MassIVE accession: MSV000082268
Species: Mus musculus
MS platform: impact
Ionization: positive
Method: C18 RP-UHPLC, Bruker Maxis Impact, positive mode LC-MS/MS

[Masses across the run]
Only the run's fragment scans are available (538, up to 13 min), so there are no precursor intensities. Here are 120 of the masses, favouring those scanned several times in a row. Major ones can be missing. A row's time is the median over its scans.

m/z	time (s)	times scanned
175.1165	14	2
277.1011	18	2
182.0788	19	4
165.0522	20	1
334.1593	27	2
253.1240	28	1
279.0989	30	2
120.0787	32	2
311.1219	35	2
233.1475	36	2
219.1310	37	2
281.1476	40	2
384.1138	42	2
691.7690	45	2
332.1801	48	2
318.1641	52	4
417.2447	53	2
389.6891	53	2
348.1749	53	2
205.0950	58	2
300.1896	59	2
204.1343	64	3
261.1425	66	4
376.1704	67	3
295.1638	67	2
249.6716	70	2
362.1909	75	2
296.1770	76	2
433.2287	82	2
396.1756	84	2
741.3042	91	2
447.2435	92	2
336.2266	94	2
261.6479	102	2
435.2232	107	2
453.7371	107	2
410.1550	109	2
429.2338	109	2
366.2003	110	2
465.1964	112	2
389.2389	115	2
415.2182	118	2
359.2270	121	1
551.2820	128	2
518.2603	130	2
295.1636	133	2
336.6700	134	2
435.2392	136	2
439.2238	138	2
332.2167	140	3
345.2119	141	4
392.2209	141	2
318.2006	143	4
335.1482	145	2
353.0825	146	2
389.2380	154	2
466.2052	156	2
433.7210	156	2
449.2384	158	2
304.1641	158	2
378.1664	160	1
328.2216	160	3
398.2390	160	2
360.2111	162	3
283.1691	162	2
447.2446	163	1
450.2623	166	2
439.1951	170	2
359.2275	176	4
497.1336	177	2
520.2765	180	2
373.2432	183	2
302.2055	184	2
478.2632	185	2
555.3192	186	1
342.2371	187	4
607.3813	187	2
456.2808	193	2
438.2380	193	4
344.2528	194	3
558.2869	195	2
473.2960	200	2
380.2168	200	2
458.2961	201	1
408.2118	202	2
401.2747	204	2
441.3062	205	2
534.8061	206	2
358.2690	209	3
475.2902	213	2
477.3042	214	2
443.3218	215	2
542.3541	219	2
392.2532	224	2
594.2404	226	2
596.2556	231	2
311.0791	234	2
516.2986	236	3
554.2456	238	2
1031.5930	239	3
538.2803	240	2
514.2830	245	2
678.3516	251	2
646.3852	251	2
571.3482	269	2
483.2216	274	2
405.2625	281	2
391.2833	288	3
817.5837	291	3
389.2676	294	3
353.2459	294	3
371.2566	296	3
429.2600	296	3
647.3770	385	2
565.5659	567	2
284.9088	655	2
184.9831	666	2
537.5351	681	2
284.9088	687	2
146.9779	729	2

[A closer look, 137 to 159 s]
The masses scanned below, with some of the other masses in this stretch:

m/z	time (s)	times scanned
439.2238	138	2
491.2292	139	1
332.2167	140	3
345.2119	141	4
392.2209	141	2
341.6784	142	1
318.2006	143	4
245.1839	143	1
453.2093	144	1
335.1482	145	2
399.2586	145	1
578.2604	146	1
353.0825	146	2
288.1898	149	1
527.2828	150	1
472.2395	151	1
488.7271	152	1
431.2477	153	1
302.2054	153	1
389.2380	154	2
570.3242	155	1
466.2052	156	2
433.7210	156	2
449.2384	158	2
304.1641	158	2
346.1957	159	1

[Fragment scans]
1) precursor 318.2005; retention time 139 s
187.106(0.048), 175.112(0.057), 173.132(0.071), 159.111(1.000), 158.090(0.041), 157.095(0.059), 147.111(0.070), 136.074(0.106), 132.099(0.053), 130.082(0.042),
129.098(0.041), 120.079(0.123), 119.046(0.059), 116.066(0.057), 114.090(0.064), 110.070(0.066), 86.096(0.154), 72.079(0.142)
Likely formula C14H27N3O5 ([M+H]+, ion C14H28N3O5+).
Peak formulas, by exact mass: 187.106 C8H15N2O3+ | 173.132 C13H17+ | 159.111 C7H15N2O2+ | 158.090 C6H12N3O2+ | 157.095 C7H13N2O2+ | 147.111 C6H15N2O2+ | 114.090 C6H12NO+ | 110.070 C5H8N3+ | 86.096 C5H12N+ | 72.079 C4H10N+
Candidates for C14H27N3O5 [M+H]+, with the chance of each: Ser-Val-Ile, CCC(C)C(NC(=O)C(NC(=O)C(N)CO)C(C)C)C(=O)O (20%) | Ser-Val-Leu, CC(C)CC(NC(=O)C(NC(=O)C(N)CO)C(C)C)C(=O)O (15%) | Ser-Leu-Val, CC(C)CC(NC(=O)C(N)CO)C(=O)NC(C(=O)O)C(C)C (7%) | none of these (58%)

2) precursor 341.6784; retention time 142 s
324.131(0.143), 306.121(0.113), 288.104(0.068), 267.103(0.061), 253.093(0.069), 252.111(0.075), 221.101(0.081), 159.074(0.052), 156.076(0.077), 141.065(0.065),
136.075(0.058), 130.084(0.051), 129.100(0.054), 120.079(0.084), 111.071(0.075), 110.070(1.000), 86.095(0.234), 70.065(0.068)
By mass alone: 86.095 C5H12N+, 70.065 C4H8N+. Formula: undetermined. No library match.

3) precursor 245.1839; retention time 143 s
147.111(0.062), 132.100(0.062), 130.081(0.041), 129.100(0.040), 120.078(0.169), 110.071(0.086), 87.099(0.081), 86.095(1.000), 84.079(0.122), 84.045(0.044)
Likely H-Ile-Leu-OH, CCC(C)C(N)C(=O)NC(CC(C)C)C(=O)O or a close isomer (C12H24N2O3, [M+H]+).
Peak formulas, by exact mass: 147.111 C6H15N2O2+ (loss of C6H10O) | 132.100 C6H14NO2+ | 129.100 C6H13N2O+ | 86.095 C5H12N+ | 84.079 C5H10N+ | 84.045 C4H6NO+

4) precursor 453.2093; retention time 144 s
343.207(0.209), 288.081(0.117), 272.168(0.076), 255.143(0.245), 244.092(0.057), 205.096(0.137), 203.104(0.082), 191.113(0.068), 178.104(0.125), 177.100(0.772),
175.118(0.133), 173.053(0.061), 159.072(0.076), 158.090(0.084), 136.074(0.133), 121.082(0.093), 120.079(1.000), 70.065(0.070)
By mass alone: 173.053 C6H9N2O4+, 70.065 C4H8N+. Formula: undetermined. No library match.

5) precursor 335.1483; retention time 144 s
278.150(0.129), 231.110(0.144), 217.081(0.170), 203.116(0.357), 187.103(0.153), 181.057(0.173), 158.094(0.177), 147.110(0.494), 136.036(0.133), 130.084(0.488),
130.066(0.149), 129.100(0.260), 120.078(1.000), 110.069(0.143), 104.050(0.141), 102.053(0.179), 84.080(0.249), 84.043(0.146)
By mass alone: 147.110 C6H15N2O2+, 102.053 C4H8NO2+, 84.080 C5H10N+. Formula: undetermined. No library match.

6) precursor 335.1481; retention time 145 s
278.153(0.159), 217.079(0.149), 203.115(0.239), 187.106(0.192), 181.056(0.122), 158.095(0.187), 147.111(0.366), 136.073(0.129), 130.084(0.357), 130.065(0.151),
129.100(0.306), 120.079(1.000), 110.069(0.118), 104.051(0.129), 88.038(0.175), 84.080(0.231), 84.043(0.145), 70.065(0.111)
By mass alone: 158.095 C11H12N+, 147.111 C6H15N2O2+, 88.038 C3H6NO2+, 84.080 C5H10N+, 70.065 C4H8N+. Formula: undetermined. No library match.

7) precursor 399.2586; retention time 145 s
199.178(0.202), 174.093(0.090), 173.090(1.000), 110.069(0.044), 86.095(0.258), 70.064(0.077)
Likely formula C19H34N4O5 ([M+H]+, ion C19H35N4O5+).
Peak formulas, by exact mass: 199.178 C11H23N2O+ | 173.090 C7H13N2O3+ | 110.069 C5H8N3+ | 86.095 C5H12N+ | 70.064 C4H8N+

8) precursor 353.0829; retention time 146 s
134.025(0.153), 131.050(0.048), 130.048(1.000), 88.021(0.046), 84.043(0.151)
Ion formula probably C12H21N2O6S2+.
Peak formulas, by exact mass: 134.025 C4H8NO2S+ | 130.048 C5H8NO3+ | 88.021 C3H6NS+ | 84.043 C4H6NO+
Candidates for C12H20N2O6S2 [M+H]+, with the chance of each: CSCSCC(NC(=O)CCC(NC(C)=O)C(=O)O)C(=O)O (in silico) (10%) | none of these (90%)

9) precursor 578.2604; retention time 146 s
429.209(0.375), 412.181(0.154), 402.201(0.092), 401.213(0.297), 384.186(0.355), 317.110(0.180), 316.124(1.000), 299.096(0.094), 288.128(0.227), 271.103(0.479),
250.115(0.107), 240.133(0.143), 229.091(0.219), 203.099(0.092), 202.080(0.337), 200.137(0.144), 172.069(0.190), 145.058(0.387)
Likely formula C22H39N7O9S ([M+H]+, ion C22H40N7O9S+).
Peak formulas, by exact mass: 299.096 C11H15N4O6+ | 250.115 C12H16N3O3+ | 200.137 C9H18N3O2+ | 172.069 C6H10N3O3+

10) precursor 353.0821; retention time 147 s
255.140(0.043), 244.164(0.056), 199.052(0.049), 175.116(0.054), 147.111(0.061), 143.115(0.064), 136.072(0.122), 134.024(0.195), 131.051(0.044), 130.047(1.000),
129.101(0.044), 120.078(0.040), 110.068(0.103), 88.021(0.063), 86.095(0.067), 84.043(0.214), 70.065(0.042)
Ion formula probably C12H21N2O6S2+.
Peak formulas, by exact mass: 199.052 C8H11N2O2S+ | 147.111 C6H15N2O2+ | 130.047 C5H8NO3+ | 129.101 C6H13N2O+ | 88.021 C3H6NS+ | 86.095 C5H12N+ | 84.043 C4H6NO+ | 70.065 C4H8N+
Candidates for C12H20N2O6S2 [M+H]+, with the chance of each: CSCSCC(NC(=O)CCC(NC(C)=O)C(=O)O)C(=O)O (in silico) (10%) | none of these (90%)

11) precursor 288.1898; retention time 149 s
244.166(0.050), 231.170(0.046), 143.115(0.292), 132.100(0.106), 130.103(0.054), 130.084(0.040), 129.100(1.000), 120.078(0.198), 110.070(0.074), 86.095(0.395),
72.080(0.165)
Ion formula probably C13H26N3O4+. A better scan would help confirm this.
Peak formulas, by exact mass: 231.170 C11H23N2O3+ (loss of C2H3NO) | 143.115 C7H15N2O+ | 132.100 C6H14NO2+ | 130.084 C6H12NO2+ | 129.100 C6H13N2O+ | 110.070 C5H8N3+ | 86.095 C5H12N+ | 72.080 C4H10N+
Candidates for C13H25N3O4 [M+H]+, with the chance of each: Gly-Val-Leu, CC(C)CC(NC(=O)C(NC(=O)CN)C(C)C)C(=O)O (8%) | Gly-Val-Ile, CCC(C)C(NC(=O)C(NC(=O)CN)C(C)C)C(=O)O (5%) | Gly-Ile-Val, CCC(C)C(NC(=O)CN)C(=O)NC(C(=O)O)C(C)C (4%) | none of these (83%)

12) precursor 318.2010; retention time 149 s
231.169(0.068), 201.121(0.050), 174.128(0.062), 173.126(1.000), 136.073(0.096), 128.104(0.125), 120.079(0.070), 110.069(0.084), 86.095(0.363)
Likely formula C14H27N3O5 ([M+H]+, ion C14H28N3O5+).
Peak formulas, by exact mass: 231.169 C11H23N2O3+ (loss of C3H5NO2) | 201.121 C9H17N2O3+ | 173.126 C8H17N2O2+ | 128.104 C7H14NO+ | 110.069 C5H8N3+ | 86.095 C5H12N+
Candidates for C14H27N3O5 [M+H]+, with the chance of each: Ser-Leu-Val, CC(C)CC(NC(=O)C(N)CO)C(=O)NC(C(=O)O)C(C)C (19%) | Ser-Ile-Val, CCC(C)C(NC(=O)C(N)CO)C(=O)NC(C(=O)O)C(C)C (11%) | none of these (70%)

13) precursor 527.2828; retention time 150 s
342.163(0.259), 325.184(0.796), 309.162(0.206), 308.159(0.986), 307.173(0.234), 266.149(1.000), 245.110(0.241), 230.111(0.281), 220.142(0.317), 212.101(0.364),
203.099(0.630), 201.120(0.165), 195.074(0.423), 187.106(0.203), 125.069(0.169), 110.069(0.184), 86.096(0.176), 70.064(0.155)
Likely formula C23H38N6O8 ([M+H]+, ion C23H39N6O8+).
Peak formulas, by exact mass: 342.163 C15H24N3O6+ | 230.111 C9H16N3O4+ | 220.142 C12H18N3O+ | 212.101 C9H14N3O3+ | 201.120 C9H17N2O3+ | 195.074 C9H11N2O3+ | 187.106 C8H15N2O3+ | 125.069 C6H9N2O+ | 110.069 C5H8N3+ | 86.096 C5H12N+ | 70.064 C4H8N+
Candidates for C23H38N6O8 [M+H]+, with the chance of each: CC(C)CC(NC(=O)C1CCCN1C(=O)C(N)CC(N)=O)C(=O)N1CCCC1C(=O)NC(CO)C(=O)O (in silico) (7%) | CCC(C)C(NC(=O)C1CCCN1C(=O)C(N)CC(N)=O)C(=O)N1CCCC1C(=O)NC(CO)C(=O)O (in silico) (4%) | none of these (89%)

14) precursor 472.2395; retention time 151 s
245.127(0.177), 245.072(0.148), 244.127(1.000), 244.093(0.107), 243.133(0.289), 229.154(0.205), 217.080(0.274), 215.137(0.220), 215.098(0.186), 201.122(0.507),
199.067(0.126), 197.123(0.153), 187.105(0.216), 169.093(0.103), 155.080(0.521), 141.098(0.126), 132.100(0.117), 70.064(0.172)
Ion formula C20H34N5O8+; adduct and structure open.
Peak formulas, by exact mass: 245.127 C14H17N2O2+ | 244.127 C10H18N3O4+ | 244.093 C14H14NO3+ | 243.133 C11H19N2O4+ | 217.080 C8H13N2O5+ | 215.137 C10H19N2O3+ | 215.098 C4H15N4O6+ | 201.122 C9H17N2O3+ | 197.123 C5H17N4O4+ | 187.105 C8H15N2O3+ | 155.080 C7H11N2O2+ | 132.100 C6H14NO2+ | 70.064 C4H8N+

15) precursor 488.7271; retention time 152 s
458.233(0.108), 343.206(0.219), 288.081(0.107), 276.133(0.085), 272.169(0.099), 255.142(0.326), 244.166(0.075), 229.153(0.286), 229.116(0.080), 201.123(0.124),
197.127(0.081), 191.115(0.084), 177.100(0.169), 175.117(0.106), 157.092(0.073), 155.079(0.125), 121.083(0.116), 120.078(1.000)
Formula: undetermined. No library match.

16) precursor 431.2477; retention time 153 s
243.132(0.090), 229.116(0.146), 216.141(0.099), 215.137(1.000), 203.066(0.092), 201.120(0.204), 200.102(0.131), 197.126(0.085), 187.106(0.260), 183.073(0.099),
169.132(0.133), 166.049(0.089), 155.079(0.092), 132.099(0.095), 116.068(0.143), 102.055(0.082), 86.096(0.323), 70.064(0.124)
By mass alone: 116.068 C5H10NO2+, 102.055 C4H8NO2+, 86.096 C5H12N+, 70.064 C4H8N+. Formula: undetermined. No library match.

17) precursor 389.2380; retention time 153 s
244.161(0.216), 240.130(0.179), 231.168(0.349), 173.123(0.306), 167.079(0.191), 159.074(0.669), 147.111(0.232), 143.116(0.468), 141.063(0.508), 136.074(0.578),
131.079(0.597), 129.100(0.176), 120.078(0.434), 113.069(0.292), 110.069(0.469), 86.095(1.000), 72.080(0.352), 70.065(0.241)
Likely formula C17H32N4O6 ([M+H]+, ion C17H33N4O6+).
Peak formulas, by exact mass: 244.161 C11H22N3O3+ | 240.130 C11H18N3O3+ | 231.168 C11H23N2O3+ | 167.079 C8H11N2O2+ | 159.074 C6H11N2O3+ | 147.111 C6H15N2O2+ | 143.116 C7H15N2O+ | 141.063 C6H9N2O2+ | 131.079 C5H11N2O2+ | 129.100 C6H13N2O+ | 113.069 C5H9N2O+ | 110.069 C5H8N3+ | 86.095 C5H12N+ | 72.080 C4H10N+ | 70.065 C4H8N+
Candidates for C17H32N4O6 [M+H]+, with the chance of each: CC(C)CC(NC(=O)C(NC(=O)CN)C(C)O)C(=O)NC(C(=O)O)C(C)C (in silico) (11%) | CCC(C)C(NC(=O)C(NC(=O)CN)C(C)O)C(=O)NC(C(=O)O)C(C)C (in silico) (3%) | none of these (86%)

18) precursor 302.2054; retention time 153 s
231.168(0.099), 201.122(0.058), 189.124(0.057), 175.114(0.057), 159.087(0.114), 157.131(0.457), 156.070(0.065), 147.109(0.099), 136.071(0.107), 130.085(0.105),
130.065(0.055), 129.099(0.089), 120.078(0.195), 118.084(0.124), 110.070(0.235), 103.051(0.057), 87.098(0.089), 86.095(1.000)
Likely formula C14H27N3O4 ([M+H]+, ion C14H28N3O4+).
Peak formulas, by exact mass: 231.168 C11H23N2O3+ (loss of C3H5NO) | 201.122 C9H17N2O3+ | 189.124 C13H17O+ | 157.131 C8H17N2O+ | 130.085 C6H12NO2+ | 130.065 C9H8N+ | 129.099 C6H13N2O+ | 110.070 C5H8N3+ | 86.095 C5H12N+
Candidates for C14H27N3O4 [M+H]+, with the chance of each: Ala-Ile-Val, CCC(C)C(NC(=O)C(C)N)C(=O)NC(C(=O)O)C(C)C (10%) | Ala-Leu-Val, CC(C)CC(NC(=O)C(C)N)C(=O)NC(C(=O)O)C(C)C (5%) | none of these (85%)

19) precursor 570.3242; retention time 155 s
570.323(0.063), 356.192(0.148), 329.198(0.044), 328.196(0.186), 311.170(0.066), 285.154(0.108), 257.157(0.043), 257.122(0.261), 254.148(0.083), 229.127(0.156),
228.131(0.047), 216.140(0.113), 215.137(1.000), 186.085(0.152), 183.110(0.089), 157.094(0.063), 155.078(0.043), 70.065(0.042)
Likely formula C25H43N7O8 ([M+H]+, ion C25H44N7O8+). Likely class: Polypeptides.
Peak formulas, by exact mass: 570.323 C25H44N7O8+ precursor | 356.192 C15H26N5O5+ | 257.157 C11H21N4O3+ | 254.148 C12H20N3O3+ | 229.127 C9H17N4O3+ | 228.131 C10H18N3O3+ | 215.137 C10H19N2O3+ | 186.085 C7H12N3O3+ | 183.110 C9H15N2O2+ | 70.065 C4H8N+
Candidates for C25H43N7O8 [M+H]+, with the chance of each: CC(N)C(=O)NCC(=O)NCC(=O)NC(C)C(=O)NC(C(=O)N1CCCC1C(=O)NC(C(=O)O)C(C)C)C(C)C (in silico) (7%) | CC(NC(=O)CN)C(=O)NCC(=O)NC(C)C(=O)NC(C(=O)N1CCCC1C(=O)NC(C(=O)O)C(C)C)C(C)C (in silico) (3%) | none of these (90%)

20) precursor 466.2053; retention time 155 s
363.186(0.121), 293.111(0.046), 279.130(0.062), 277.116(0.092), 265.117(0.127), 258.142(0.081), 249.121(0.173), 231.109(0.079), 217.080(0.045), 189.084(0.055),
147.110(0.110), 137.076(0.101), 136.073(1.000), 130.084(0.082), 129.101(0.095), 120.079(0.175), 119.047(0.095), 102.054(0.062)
By mass alone: 147.110 C6H15N2O2+, 102.054 C4H8NO2+. Formula: undetermined. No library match.

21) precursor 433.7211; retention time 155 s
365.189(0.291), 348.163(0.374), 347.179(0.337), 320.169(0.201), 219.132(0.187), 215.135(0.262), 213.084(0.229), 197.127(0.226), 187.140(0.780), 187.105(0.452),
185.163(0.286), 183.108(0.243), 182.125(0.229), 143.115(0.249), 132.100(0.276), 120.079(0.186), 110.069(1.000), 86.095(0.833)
By mass alone: 86.095 C5H12N+. Formula: undetermined. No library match.

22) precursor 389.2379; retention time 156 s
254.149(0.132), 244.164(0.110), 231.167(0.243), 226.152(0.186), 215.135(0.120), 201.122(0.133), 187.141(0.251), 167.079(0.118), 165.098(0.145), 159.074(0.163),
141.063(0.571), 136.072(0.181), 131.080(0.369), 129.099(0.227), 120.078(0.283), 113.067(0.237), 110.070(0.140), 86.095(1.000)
Likely formula C17H32N4O6 ([M+H]+, ion C17H33N4O6+).
Peak formulas, by exact mass: 231.167 C11H23N2O3+ | 226.152 C11H20N3O2+ | 215.135 C10H19N2O3+ | 201.122 C9H17N2O3+ | 187.141 C9H19N2O2+ | 167.079 C8H11N2O2+ | 159.074 C6H11N2O3+ | 141.063 C6H9N2O2+ | 131.080 C5H11N2O2+ | 110.070 C5H8N3+ | 86.095 C5H12N+
Candidates for C17H32N4O6 [M+H]+, with the chance of each: CC(C)CC(NC(=O)C(NC(=O)CN)C(C)O)C(=O)NC(C(=O)O)C(C)C (in silico) (11%) | CCC(C)C(NC(=O)C(NC(=O)CN)C(C)O)C(=O)NC(C(=O)O)C(C)C (in silico) (3%) | none of these (86%)

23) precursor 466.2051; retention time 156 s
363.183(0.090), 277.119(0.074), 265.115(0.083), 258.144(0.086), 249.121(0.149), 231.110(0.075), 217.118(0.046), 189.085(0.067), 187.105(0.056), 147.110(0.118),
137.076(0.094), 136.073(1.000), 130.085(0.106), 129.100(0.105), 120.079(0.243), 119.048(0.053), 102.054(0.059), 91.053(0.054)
By mass alone: 102.054 C4H8NO2+, 91.053 C7H7+. Formula: undetermined. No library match.

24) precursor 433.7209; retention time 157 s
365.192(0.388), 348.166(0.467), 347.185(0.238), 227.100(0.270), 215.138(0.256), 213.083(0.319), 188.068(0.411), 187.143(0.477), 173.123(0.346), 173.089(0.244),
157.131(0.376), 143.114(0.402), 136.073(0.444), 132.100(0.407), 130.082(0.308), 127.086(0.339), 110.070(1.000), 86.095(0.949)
By mass alone: 127.086 C6H11N2O+, 86.095 C5H12N+. Formula: undetermined. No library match.

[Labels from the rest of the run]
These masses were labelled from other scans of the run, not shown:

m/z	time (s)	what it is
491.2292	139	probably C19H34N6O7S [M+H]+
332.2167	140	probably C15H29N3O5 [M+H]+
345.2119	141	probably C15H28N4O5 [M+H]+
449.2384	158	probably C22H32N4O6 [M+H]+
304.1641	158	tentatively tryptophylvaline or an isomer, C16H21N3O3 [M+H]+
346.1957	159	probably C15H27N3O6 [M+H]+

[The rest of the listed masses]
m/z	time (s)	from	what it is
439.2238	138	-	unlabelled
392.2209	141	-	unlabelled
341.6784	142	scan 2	unlabelled
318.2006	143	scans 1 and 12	probably C14H27N3O5 [M+H]+
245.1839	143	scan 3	likely H-Ile-Leu-OH or an isomer, C12H24N2O3 [M+H]+
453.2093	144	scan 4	unlabelled
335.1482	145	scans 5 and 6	unlabelled
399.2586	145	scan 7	probably C19H34N4O5 [M+H]+
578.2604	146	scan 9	probably C22H39N7O9S [M+H]+
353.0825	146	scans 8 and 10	tentatively C12H21N2O6S2+
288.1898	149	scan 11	tentatively C13H26N3O4+
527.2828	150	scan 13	probably C23H38N6O8 [M+H]+
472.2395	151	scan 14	C20H34N5O8+
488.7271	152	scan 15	unlabelled
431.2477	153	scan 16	unlabelled
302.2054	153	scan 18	probably C14H27N3O4 [M+H]+
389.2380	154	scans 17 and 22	probably C17H32N4O6 [M+H]+
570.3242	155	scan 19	probably C25H43N7O8 [M+H]+
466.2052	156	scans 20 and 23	unlabelled
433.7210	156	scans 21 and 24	unlabelled